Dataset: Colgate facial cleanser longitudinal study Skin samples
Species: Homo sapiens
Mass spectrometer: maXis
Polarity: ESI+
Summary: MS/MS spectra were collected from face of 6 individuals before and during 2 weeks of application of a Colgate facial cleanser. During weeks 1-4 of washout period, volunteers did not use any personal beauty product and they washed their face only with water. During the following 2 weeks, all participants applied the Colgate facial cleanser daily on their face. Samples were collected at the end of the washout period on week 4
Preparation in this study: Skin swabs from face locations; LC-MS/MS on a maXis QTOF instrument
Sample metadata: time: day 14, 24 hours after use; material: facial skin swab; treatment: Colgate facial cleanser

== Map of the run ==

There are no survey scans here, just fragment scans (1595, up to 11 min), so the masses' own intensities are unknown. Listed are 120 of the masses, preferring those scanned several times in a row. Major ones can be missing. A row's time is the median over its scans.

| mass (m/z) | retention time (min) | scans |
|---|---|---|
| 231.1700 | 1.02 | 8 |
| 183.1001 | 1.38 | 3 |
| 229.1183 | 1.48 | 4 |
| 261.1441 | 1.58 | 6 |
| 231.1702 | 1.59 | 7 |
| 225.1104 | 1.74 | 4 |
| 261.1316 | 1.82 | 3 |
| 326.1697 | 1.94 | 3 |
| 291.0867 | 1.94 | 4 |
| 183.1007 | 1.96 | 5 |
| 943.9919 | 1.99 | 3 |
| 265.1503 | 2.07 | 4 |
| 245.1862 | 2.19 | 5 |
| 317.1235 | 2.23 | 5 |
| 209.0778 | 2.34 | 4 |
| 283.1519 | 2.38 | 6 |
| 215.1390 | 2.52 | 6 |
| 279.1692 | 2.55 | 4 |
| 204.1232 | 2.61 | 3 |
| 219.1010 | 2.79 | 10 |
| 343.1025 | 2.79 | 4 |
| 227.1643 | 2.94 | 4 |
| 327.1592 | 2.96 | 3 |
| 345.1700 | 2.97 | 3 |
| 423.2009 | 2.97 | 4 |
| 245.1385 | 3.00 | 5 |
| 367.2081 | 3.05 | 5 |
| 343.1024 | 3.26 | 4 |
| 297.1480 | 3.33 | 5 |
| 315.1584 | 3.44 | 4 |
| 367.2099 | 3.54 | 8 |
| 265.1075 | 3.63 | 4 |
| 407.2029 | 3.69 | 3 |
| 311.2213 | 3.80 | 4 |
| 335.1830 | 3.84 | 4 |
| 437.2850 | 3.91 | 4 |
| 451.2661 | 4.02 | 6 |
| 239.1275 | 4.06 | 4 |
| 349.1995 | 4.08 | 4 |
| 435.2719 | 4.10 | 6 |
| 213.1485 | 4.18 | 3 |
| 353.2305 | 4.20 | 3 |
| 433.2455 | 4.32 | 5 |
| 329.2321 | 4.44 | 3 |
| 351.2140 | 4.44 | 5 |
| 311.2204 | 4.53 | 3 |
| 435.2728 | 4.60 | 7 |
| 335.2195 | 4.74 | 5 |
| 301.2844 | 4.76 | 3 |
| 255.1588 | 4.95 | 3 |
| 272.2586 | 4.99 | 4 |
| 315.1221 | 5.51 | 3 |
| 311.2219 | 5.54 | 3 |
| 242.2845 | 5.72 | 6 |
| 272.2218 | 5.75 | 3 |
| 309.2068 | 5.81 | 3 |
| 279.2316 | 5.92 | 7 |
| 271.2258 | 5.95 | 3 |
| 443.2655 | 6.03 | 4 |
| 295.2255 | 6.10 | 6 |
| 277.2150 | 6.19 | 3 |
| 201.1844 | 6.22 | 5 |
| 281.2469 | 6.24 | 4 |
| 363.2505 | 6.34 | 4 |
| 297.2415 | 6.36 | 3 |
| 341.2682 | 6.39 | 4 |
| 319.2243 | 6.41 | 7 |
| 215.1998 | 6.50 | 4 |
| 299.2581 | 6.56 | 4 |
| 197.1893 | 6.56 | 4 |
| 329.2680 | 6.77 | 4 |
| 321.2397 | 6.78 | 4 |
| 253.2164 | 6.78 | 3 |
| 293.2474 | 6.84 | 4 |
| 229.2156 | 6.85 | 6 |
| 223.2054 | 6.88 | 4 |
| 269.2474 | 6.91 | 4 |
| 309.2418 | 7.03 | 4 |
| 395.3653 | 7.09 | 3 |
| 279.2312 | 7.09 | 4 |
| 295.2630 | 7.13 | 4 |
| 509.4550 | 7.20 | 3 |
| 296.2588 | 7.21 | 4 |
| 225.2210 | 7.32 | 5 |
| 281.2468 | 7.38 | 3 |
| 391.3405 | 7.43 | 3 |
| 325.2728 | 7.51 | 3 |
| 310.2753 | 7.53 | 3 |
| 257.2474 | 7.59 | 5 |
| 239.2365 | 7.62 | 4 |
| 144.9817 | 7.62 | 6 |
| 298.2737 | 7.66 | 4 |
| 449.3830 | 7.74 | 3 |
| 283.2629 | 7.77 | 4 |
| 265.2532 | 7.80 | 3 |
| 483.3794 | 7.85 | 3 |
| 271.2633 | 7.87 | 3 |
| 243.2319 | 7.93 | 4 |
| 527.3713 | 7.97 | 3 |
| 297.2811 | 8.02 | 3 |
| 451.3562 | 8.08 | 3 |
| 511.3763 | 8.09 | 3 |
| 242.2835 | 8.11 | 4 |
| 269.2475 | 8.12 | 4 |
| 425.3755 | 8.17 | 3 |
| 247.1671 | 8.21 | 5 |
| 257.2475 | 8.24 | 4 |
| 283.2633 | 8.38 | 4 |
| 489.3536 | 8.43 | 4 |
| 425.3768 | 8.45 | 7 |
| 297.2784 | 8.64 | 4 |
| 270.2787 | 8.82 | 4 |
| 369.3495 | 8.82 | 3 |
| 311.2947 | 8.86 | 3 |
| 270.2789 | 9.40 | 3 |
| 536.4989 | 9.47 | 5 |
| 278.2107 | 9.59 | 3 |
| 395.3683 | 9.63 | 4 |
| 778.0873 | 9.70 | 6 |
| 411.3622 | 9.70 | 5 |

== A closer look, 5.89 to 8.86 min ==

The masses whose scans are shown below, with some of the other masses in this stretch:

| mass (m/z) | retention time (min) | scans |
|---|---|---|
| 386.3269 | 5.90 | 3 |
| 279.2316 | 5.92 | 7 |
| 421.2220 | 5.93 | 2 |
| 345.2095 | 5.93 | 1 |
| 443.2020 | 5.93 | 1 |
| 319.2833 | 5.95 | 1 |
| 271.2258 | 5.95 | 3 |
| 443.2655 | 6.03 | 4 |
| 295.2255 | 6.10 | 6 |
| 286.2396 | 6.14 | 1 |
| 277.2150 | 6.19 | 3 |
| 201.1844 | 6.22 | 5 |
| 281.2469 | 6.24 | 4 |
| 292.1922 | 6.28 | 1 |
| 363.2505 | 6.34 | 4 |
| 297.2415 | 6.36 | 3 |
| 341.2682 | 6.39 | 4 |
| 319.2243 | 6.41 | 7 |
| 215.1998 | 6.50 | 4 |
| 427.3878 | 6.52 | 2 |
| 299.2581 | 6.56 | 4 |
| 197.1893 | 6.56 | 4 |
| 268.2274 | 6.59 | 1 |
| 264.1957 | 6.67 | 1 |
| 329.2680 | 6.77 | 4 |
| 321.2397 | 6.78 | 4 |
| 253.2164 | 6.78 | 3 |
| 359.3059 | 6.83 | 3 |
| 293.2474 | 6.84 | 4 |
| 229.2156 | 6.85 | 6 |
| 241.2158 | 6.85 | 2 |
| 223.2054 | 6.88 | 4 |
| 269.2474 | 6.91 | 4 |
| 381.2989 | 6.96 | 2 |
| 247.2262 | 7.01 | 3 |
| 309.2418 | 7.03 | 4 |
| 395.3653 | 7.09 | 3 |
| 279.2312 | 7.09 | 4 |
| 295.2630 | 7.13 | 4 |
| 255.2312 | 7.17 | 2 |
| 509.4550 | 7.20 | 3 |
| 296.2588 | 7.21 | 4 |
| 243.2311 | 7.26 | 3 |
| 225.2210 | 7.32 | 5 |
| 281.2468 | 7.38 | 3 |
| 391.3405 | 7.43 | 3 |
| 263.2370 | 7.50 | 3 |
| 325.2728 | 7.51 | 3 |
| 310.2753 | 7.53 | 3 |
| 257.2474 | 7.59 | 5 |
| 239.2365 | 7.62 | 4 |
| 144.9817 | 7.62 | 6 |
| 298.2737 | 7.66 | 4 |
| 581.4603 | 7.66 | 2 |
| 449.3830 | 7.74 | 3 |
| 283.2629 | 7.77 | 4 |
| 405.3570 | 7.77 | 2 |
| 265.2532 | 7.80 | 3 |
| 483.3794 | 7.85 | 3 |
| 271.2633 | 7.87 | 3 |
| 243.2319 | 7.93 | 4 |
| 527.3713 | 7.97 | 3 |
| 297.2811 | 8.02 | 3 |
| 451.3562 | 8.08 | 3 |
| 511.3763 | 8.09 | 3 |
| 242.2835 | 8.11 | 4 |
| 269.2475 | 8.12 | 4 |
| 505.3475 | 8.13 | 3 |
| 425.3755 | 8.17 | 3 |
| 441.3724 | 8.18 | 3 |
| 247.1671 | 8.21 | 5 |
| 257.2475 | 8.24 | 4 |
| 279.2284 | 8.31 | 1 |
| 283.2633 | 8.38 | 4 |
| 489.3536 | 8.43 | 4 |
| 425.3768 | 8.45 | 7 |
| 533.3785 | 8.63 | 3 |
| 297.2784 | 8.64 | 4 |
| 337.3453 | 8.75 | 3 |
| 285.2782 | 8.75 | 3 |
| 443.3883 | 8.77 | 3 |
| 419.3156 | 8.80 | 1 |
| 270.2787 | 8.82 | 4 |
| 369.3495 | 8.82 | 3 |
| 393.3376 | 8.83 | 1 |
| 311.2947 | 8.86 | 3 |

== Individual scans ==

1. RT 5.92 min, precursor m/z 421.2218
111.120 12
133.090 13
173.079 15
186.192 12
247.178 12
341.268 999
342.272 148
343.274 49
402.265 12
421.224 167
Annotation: Ion C18H38NaO7S+, likely [M+Na]+ of C18H38O7S; structure open. Class: Organic sulfuric acids and derivatives. This scan alone may not settle the call.
Structure candidates for C18H38O7S [M+Na]+, most likely first: 37% 2-[2-(2-dodecoxyethoxy)ethoxy]ethyl hydrogen sulfate, CCCCCCCCCCCCOCCOCCOCCOS(=O)(=O)O | 63% none of these
Assigned peaks: 341.268: C18H38NaO4+ (SO3 lost) | 421.224: C18H38NaO7S+ (precursor)

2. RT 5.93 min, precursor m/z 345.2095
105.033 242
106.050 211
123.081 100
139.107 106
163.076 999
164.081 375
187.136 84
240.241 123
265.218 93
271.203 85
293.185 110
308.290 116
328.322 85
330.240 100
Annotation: Tentative composition C18H33O4S+. This ion alone may not settle the call.
Assigned peaks: 105.033: C7H5O+ | 123.081: C8H11O+ | 163.076: C10H11O2+ | 265.218: C17H29O2+ (CH4O2S lost)

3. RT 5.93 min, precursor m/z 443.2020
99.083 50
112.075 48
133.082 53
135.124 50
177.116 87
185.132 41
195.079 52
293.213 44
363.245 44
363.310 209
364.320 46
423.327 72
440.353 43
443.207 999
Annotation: Elutes with scan 1, and the two masses fit one molecule, C18H38O7S, as [M+Na]+ there and [M+2Na-H]+ here. Without that clue: Losses from the precursor: SO3 to 363.245.

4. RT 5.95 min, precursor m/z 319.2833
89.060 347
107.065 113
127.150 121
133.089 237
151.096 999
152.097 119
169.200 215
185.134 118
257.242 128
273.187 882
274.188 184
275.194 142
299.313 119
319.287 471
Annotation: Ion C18H39O4+, likely [M+H]+ of C18H38O4; structure open.

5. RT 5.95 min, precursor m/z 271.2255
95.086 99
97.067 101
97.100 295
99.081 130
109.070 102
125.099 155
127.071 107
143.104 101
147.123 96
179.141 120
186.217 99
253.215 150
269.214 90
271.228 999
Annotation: Ion C16H31O3+, likely [M+H]+ of C16H30O3; structure open.

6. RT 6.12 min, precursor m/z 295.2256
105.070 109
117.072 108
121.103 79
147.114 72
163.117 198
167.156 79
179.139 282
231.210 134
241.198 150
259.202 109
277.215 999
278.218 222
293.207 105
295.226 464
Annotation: The ion is C18H31O3+. Class: Fatty Acyls.
Assigned peaks: 105.070: C8H9+ (C10H22O3 lost) | 231.210: C17H27+ (CH2O2 + H2O lost) | 277.215: C18H29O2+ (H2O lost) | 295.226: C18H31O3+ (precursor)

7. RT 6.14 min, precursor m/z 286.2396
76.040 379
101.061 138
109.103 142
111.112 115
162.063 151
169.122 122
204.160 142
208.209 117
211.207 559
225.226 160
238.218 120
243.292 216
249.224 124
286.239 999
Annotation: The ion is C16H32NO3+. This scan alone may not settle the call.

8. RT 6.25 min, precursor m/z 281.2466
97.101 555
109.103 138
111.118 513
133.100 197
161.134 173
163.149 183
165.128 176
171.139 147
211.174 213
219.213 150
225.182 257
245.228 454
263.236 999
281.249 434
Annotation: The ion is C18H33O2+. Class: Fatty Acyls.
Assigned peaks: 97.101: C7H13+ (C11H20O2 lost) | 111.118: C8H15+ (C10H18O2 lost) | 133.100: C10H13+ | 163.149: C12H19+ (C6H14O2 lost) | 165.128: C11H17O+ (C7H16O lost) | 171.139: C10H19O2+ (C8H14 lost) | 245.228: C18H29+ (2 H2O lost) | 263.236: C18H31O+ (H2O lost) | 281.249: C18H33O2+ (precursor)

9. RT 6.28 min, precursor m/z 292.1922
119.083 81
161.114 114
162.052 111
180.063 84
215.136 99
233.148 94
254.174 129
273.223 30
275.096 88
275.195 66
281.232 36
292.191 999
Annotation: Tentative composition C17H26NO3+. This scan alone may not settle the call.

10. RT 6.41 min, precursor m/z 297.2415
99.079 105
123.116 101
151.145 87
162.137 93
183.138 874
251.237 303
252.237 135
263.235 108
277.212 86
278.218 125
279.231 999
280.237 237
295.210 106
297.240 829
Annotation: The ion is C18H33O3+.
Assigned peaks: 99.079: C6H11O+ (C12H22O2 lost) | 123.116: C9H15+ (C9H18O3 lost) | 183.138: C11H19O2+ (C7H14O lost) | 251.237: C17H31O+ (CH2O2 lost) | 279.231: C18H31O2+ (H2O lost) | 297.240: C18H33O3+ (precursor)

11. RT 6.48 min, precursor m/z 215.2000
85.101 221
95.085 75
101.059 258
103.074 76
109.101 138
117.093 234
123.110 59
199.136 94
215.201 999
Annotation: Ion C13H27O2+, likely [M+H]+ of C13H26O2; structure open. Class: Fatty Acyls.
Structure candidates for C13H26O2 [M+H]+, most likely first: 20% Tridecanoic acid, CCCCCCCCCCCCC(=O)O | 12% Methyl laurate, CCCCCCCCCCCC(=O)OC | 10% Undecyl acetate, CCCCCCCCCCCOC(C)=O | 58% none of these
Assigned peaks: 85.101: C6H13+ (C7H14O2 lost) | 95.085: C7H11+ | 101.059: C5H9O2+ (C8H18 lost) | 103.074: C5H11O2+ (C8H16 lost) | 109.101: C8H13+ | 215.201: C13H27O2+ (precursor)

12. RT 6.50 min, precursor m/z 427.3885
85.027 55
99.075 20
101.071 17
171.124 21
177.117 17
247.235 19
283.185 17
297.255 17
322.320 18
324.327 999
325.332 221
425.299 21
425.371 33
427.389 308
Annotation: The ion is C25H51N2O3+.
Structure candidates for C25H50N2O3 [M+H]+, most likely first: 19% carboxymethyl-dimethyl-[3-(octadecanoylamino)propyl]azanium, CCCCCCCCCCCCCCCCCC(=O)NCCC[N+](C)(C)CC(=O)[O-] | 4% CC(C)CCCCCCCCCCCCCCC(=O)NCCC[N+](C)(C)CC(=O)[O-] | 77% none of these
Assigned peaks: 85.027: C4H5O2+ | 324.327: C21H42NO+ (C4H9NO2 lost) | 427.389: C25H51N2O3+ (precursor)

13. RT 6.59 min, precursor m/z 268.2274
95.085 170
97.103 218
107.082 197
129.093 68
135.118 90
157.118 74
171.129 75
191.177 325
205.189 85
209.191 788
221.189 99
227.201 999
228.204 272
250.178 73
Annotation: The ion is C16H30NO2+.
Assigned peaks: 95.085: C7H11+ (C9H19NO2 lost) | 135.118: C10H15+ (C6H15NO2 lost) | 209.191: C14H25O+ (C2H5NO lost) | 221.189: C15H25O+ (CH5NO lost) | 227.201: C14H27O2+ (C2H3N lost)

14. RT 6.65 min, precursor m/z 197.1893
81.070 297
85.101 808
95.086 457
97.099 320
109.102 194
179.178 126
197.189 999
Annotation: The ion is C13H25O+.
Assigned peaks: 81.070: C6H9+ (C7H16O lost) | 85.101: C6H13+ (C7H12O lost) | 95.086: C7H11+ (C6H14O lost) | 179.178: C13H23+ (H2O lost) | 197.189: C13H25O+ (precursor)

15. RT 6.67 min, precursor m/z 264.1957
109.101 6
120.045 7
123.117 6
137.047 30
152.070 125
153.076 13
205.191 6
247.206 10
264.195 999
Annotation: Ion C16H26NO2+, likely [M+H]+ of C16H25NO2; structure open. Class: Benzene and substituted derivatives.
Assigned peaks: 109.101: C8H13+ (C8H13NO2 lost) | 120.045: C7H6NO+ (C9H20O lost) | 123.117: C9H15+ (C7H11NO2 lost) | 152.070: C8H10NO2+ (C8H16 lost) | 264.195: C16H26NO2+ (precursor)

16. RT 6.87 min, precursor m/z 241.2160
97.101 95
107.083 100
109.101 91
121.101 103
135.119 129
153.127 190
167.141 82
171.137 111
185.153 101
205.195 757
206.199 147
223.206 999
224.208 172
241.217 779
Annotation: Ion C15H29O2+, likely [M+H]+ of C15H28O2; structure open.
Assigned peaks: 97.101: C7H13+ (C8H16O2 lost) | 109.101: C8H13+ (C7H16O2 lost) | 121.101: C9H13+ | 153.127: C10H17O+ (C5H12O lost) | 171.137: C10H19O2+ (C5H10 lost) | 185.153: C11H21O2+ (C4H8 lost) | 205.195: C15H25+ (2 H2O lost) | 223.206: C15H27O+ (H2O lost) | 241.217: C15H29O2+ (precursor)

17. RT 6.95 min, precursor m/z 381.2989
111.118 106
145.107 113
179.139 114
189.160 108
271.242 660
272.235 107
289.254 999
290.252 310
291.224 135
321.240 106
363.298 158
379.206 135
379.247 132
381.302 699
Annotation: The ion is C23H41O4+.
Structure candidates for C23H40O4 [M+H]+, most likely first: 4% dimethyl henicosa-9,12-dienedioate, COC(=O)CCCCCCCC=CCC=CCCCCCCCC(=O)OC | 4% CC(CCC1(C)C2=CCCC(C)(C)C2CCC1C)CC(=O)OC(CO)CO | 92% none of these
Assigned peaks: 271.242: C20H31+ | 289.254: C20H33O+ (C3H8O3 lost) | 321.240: C20H33O3+ (C3H8O lost) | 381.302: C23H41O4+ (precursor)

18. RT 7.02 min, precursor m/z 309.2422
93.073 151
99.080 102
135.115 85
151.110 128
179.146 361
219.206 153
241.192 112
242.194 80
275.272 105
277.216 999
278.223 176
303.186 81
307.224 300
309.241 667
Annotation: The ion is C19H33O3+.
Assigned peaks: 99.080: C6H11O+ | 151.110: C10H15O+ (C9H18O2 lost) | 277.216: C18H29O2+ (CH4O lost) | 309.241: C19H33O3+ (precursor)

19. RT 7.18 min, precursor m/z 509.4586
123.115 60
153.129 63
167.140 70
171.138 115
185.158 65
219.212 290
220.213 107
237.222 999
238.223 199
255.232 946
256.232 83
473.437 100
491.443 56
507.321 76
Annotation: The ion is C32H61O4+.
Assigned peaks: 171.138: C10H19O2+ | 219.212: C16H27+ | 237.222: C16H29O+ | 255.232: C16H31O2+ | 473.437: C32H57O2+ (2 H2O lost) | 491.443: C32H59O3+ (H2O lost)

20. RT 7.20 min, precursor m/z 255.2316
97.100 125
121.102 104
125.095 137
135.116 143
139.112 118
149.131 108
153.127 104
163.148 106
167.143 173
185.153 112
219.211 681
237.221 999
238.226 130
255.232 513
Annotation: The ion is C16H31O2+.
Assigned peaks: 97.100: C7H13+ (C9H18O2 lost) | 121.102: C9H13+ | 125.095: C8H13O+ (C8H18O lost) | 135.116: C10H15+ | 139.112: C9H15O+ (C7H16O lost) | 153.127: C10H17O+ (C6H14O lost) | 167.143: C11H19O+ (C5H12O lost) | 185.153: C11H21O2+ (C5H10 lost) | 219.211: C16H27+ (2 H2O lost) | 237.221: C16H29O+ (H2O lost) | 255.232: C16H31O2+ (precursor)

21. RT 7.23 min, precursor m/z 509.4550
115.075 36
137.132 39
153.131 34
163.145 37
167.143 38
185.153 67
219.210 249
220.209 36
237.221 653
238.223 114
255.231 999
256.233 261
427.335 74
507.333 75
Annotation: The ion is C32H61O4+.
Assigned peaks: 185.153: C11H21O2+ | 219.210: C16H27+ | 237.221: C16H29O+ | 255.231: C16H31O2+

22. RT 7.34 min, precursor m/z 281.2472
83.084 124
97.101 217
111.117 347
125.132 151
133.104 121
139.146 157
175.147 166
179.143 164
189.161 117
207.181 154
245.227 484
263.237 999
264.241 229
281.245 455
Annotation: The ion is C18H33O2+. Class: Fatty Acyls.
Assigned peaks: 97.101: C7H13+ (C11H20O2 lost) | 111.117: C8H15+ (C10H18O2 lost) | 125.132: C9H17+ (C9H16O2 lost) | 179.143: C12H19O+ (C6H14O lost) | 245.227: C18H29+ (2 H2O lost) | 263.237: C18H31O+ (H2O lost) | 281.245: C18H33O2+ (precursor)

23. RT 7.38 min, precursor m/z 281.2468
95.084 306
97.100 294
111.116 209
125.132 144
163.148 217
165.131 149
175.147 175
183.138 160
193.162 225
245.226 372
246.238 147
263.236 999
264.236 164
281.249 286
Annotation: The ion is C18H33O2+. Class: Fatty Acyls.
Assigned peaks: 97.100: C7H13+ (C11H20O2 lost) | 111.116: C8H15+ (C10H18O2 lost) | 125.132: C9H17+ (C9H16O2 lost) | 163.148: C12H19+ (C6H14O2 lost) | 183.138: C11H19O2+ (C7H14 lost) | 245.226: C18H29+ (2 H2O lost) | 263.236: C18H31O+ (H2O lost) | 281.249: C18H33O2+ (precursor)

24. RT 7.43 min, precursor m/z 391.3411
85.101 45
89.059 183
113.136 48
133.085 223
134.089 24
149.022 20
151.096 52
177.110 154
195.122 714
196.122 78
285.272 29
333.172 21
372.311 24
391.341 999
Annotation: Ion C22H47O5+, likely [M+H]+ of C22H46O5; structure open. Class: Organooxygen compounds.
Structure candidates for C22H46O5 [M+H]+, most likely first: 48% 2-[2-[2-(2-tetradecoxyethoxy)ethoxy]ethoxy]ethanol, CCCCCCCCCCCCCCOCCOCCOCCOCCO | 52% none of these
Assigned peaks: 85.101: C6H13+ | 151.096: C6H15O4+ | 195.122: C8H19O5+ (C14H28 lost) | 391.341: C22H47O5+ (precursor)

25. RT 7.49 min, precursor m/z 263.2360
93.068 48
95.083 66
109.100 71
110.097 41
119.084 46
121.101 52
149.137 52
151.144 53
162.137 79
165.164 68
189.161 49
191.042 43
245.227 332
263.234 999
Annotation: The ion is C18H31O+.
Assigned peaks: 109.100: C8H13+ (C10H18O lost) | 121.101: C9H13+ (C9H18O lost) | 165.164: C12H21+ (C6H10O lost) | 245.227: C18H29+ (H2O lost) | 263.234: C18H31O+ (precursor)

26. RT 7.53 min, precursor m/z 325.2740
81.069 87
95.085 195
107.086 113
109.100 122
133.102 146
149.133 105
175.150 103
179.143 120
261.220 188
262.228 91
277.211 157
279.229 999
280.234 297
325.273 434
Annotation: The ion is C20H37O3+.
Assigned peaks: 81.069: C6H9+ | 95.085: C7H11+ | 107.086: C8H11+ | 149.133: C11H17+ (C9H20O3 lost) | 179.143: C12H19O+ (C8H18O2 lost) | 261.220: C18H29O+ | 279.229: C18H31O2+ (C2H6O lost) | 325.273: C20H37O3+ (precursor)

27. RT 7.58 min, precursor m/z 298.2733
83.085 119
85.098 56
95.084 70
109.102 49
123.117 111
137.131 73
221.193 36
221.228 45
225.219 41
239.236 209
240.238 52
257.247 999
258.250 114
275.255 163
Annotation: The ion is C18H36NO2+.
Assigned peaks: 83.085: C6H11+ | 123.117: C9H15+ (C9H21NO2 lost) | 137.131: C10H17+ (C8H19NO2 lost) | 239.236: C16H31O+ (C2H5NO lost) | 257.247: C16H33O2+ (C2H3N lost)

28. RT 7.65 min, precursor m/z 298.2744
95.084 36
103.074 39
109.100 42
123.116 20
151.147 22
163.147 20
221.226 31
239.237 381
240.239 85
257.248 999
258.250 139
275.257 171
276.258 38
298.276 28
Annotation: The ion is C18H36NO2+.
Assigned peaks: 109.100: C8H13+ (C10H23NO2 lost) | 239.237: C16H31O+ (C2H5NO lost) | 257.248: C16H33O2+ (C2H3N lost) | 298.276: C18H36NO2+ (precursor)

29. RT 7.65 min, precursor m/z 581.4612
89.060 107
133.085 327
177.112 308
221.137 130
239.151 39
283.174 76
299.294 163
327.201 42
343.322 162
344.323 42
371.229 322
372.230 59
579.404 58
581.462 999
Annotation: Ion C31H65O9+, likely [M+H]+ of C31H64O9; structure open. Class: Organooxygen compounds.
Structure candidates for C31H64O9 [M+H]+, most likely first: 28% CCCCCCCCCCCCCCCOCCOCCOCCOCCOCCOCCOCCOCCO | 72% none of these
Assigned peaks: 283.174: C12H27O7+ | 299.294: C19H39O2+ | 327.201: C14H31O8+ | 343.322: C21H43O3+ | 371.229: C16H35O9+ | 581.462: C31H65O9+ (precursor)

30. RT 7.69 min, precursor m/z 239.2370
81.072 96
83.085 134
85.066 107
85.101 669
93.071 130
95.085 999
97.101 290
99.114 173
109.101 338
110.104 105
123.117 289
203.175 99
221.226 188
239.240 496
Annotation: The ion is C16H31O+. Class: Fatty Acyls.
Assigned peaks: 83.085: C6H11+ (C10H20O lost) | 85.101: C6H13+ (C10H18O lost) | 93.071: C7H9+ | 95.085: C7H11+ (C9H20O lost) | 97.101: C7H13+ (C9H18O lost) | 109.101: C8H13+ (C8H18O lost) | 123.117: C9H15+ (C7H16O lost) | 221.226: C16H29+ (H2O lost)

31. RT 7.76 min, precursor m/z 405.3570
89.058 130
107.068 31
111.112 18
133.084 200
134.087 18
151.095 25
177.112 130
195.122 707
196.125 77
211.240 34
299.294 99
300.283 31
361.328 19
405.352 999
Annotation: Ranked ion formulas (unconfirmed): C23H49O5+, score 0.71. The first would be C23H48O5 as [M+H]+. Under C23H49O5+: assigned ions: 299.294 C19H39O2+, 211.240 C15H31+, 195.122 C8H19O5+.

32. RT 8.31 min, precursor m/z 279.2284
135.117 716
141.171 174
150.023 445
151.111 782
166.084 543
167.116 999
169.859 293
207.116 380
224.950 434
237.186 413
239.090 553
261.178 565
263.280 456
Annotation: Tentative composition C16H32NaO2+. This ion alone may not settle the call.

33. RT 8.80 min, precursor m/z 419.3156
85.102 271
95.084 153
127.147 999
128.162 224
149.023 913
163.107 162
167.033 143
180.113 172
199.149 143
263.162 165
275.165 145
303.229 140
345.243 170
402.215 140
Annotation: The ion is C26H43O4+. Class: Benzene and substituted derivatives.
Structure candidates for C26H42O4 [M+H]+, most likely first: 10% Diisononyl phthalate, CC(C)CCCCCCOC(=O)c1ccccc1C(=O)OCCCCCCC(C)C | 6% CCCC(C)(C)CCCOC(=O)c1ccccc1C(=O)OCCCC(C)CC(C)C | 4% Bis(3,5,5-trimethylhexyl) phthalate, CC(CCOC(=O)c1ccccc1C(=O)OCCC(C)CC(C)(C)C)CC(C)(C)C | 4% Octyl decyl phthalate, CCCCCCCCCCOC(=O)c1ccccc1C(=O)OCCCCCCCC | 3% bis(3,4,4-trimethylhexyl) benzene-1,2-dicarboxylate, CCC(C)(C)C(C)CCOC(=O)c1ccccc1C(=O)OCCC(C)C(C)(C)CC | 73% none of these
Assigned peaks: 85.102: C6H13+ | 95.084: C7H11+ | 127.147: C9H19+ | 149.023: C8H5O3+ | 167.033: C8H7O4+ | 199.149: C15H19+ | 263.162: C16H23O3+ (C10H20O lost) | 275.165: C17H23O3+ (C9H20O lost) | 303.229: C20H31O2+ (C6H12O2 lost) | 345.243: C22H33O3+ (C4H10O lost)

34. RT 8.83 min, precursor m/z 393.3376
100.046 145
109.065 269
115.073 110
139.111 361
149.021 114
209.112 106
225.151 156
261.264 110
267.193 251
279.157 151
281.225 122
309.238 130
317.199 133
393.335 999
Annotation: Ranked ion formulas (unconfirmed): C25H45O3+, score 0.33.

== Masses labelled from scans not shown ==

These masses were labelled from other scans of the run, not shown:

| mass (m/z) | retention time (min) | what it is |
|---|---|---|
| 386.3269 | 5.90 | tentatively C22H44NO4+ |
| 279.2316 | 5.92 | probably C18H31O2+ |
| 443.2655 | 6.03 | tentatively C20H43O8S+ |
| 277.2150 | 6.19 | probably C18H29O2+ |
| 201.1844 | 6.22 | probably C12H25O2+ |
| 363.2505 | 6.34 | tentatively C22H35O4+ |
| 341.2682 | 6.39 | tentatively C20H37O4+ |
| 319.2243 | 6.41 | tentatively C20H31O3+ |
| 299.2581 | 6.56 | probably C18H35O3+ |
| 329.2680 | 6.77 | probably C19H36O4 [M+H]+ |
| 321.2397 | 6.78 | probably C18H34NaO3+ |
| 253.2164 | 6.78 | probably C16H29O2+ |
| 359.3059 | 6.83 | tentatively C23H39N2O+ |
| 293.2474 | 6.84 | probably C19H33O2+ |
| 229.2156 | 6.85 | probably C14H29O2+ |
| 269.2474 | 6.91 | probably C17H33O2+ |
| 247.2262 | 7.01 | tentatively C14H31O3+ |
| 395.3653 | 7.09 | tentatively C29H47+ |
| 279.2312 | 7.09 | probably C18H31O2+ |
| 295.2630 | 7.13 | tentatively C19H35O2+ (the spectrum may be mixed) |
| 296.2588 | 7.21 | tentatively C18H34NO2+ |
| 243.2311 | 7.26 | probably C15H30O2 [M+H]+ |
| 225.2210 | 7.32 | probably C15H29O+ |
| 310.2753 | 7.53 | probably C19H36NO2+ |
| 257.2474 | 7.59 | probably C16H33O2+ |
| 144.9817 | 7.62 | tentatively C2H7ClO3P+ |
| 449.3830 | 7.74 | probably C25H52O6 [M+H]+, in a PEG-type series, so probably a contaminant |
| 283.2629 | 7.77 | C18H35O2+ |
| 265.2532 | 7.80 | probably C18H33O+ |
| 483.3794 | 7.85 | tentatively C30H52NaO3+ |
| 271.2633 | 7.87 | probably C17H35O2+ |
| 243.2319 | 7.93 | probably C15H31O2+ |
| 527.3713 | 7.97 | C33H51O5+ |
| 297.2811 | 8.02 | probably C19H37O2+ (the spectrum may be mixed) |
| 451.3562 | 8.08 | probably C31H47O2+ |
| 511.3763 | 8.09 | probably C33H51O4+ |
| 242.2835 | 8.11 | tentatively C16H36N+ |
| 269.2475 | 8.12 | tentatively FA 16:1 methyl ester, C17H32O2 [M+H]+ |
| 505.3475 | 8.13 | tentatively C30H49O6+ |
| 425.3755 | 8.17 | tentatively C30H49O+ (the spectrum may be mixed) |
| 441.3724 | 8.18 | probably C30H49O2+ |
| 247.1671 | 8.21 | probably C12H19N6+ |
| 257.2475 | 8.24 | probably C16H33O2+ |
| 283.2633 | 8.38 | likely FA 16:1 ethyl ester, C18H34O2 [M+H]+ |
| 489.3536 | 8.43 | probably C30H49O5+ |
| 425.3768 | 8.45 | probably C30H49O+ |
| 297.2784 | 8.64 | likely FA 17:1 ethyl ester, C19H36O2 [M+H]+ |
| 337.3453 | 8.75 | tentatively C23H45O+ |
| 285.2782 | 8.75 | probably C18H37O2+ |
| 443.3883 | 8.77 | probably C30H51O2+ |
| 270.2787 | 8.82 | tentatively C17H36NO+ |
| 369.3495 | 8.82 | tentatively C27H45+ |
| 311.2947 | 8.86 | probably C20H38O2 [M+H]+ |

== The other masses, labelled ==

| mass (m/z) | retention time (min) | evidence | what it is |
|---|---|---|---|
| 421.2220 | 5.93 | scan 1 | probably C18H38O7S [M+Na]+ |
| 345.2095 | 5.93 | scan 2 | tentatively C18H33O4S+ |
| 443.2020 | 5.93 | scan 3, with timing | probably [M+2Na-H]+ of the molecule that gives 421.2220 (C18H38O7S) |
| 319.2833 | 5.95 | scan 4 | probably C18H38O4 [M+H]+ |
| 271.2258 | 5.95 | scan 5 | probably C16H30O3 [M+H]+ |
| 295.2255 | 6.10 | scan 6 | C18H31O3+ |
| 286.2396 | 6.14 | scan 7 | probably C16H32NO3+ |
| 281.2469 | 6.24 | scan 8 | C18H33O2+ |
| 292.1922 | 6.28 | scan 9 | tentatively C17H26NO3+ |
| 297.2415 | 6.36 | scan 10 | C18H33O3+ |
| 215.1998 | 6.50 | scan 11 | probably C13H26O2 [M+H]+ |
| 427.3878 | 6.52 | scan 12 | C25H51N2O3+ |
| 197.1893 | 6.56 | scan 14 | C13H25O+ |
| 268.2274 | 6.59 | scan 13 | C16H30NO2+ |
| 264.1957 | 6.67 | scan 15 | probably C16H25NO2 [M+H]+ |
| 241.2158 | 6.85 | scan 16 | probably C15H28O2 [M+H]+ |
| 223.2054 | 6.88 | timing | probably [M+H-H2O]+ of the molecule that gives 241.2158 (C15H28O2) |
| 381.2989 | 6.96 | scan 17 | C23H41O4+ |
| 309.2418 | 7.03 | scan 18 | C19H33O3+ |
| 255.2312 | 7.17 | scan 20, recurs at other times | C16H31O2+ (perhaps background, or a peak's tail) |
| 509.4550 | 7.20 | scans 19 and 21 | C32H61O4+ |
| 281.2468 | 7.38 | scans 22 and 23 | C18H33O2+ |
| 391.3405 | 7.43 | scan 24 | probably C22H46O5 [M+H]+, in a PEG-type series, so probably a contaminant |
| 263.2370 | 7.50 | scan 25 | C18H31O+ |
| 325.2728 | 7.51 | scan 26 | C20H37O3+ |
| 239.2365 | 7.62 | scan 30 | C16H31O+ |
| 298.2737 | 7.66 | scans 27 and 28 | C18H36NO2+ |
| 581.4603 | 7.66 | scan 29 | probably C31H64O9 [M+H]+ |
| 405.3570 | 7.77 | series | likely an ethoxylated polymer, one of a series with steps of C2H4O |
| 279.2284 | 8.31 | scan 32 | tentatively C16H32NaO2+ |
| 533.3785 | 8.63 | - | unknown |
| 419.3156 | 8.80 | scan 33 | C26H43O4+ |
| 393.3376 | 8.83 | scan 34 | unknown |

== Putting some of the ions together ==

- At 5.93 min, 2 masses probably come from one molecule, C18H38O7S: 421.2220 [M+Na]+ and 443.2020 [M+2Na-H]+.
- At 6.85 min, 2 masses probably come from one molecule, C15H28O2: 241.2158 [M+H]+ and 223.2054 [M+H-H2O]+.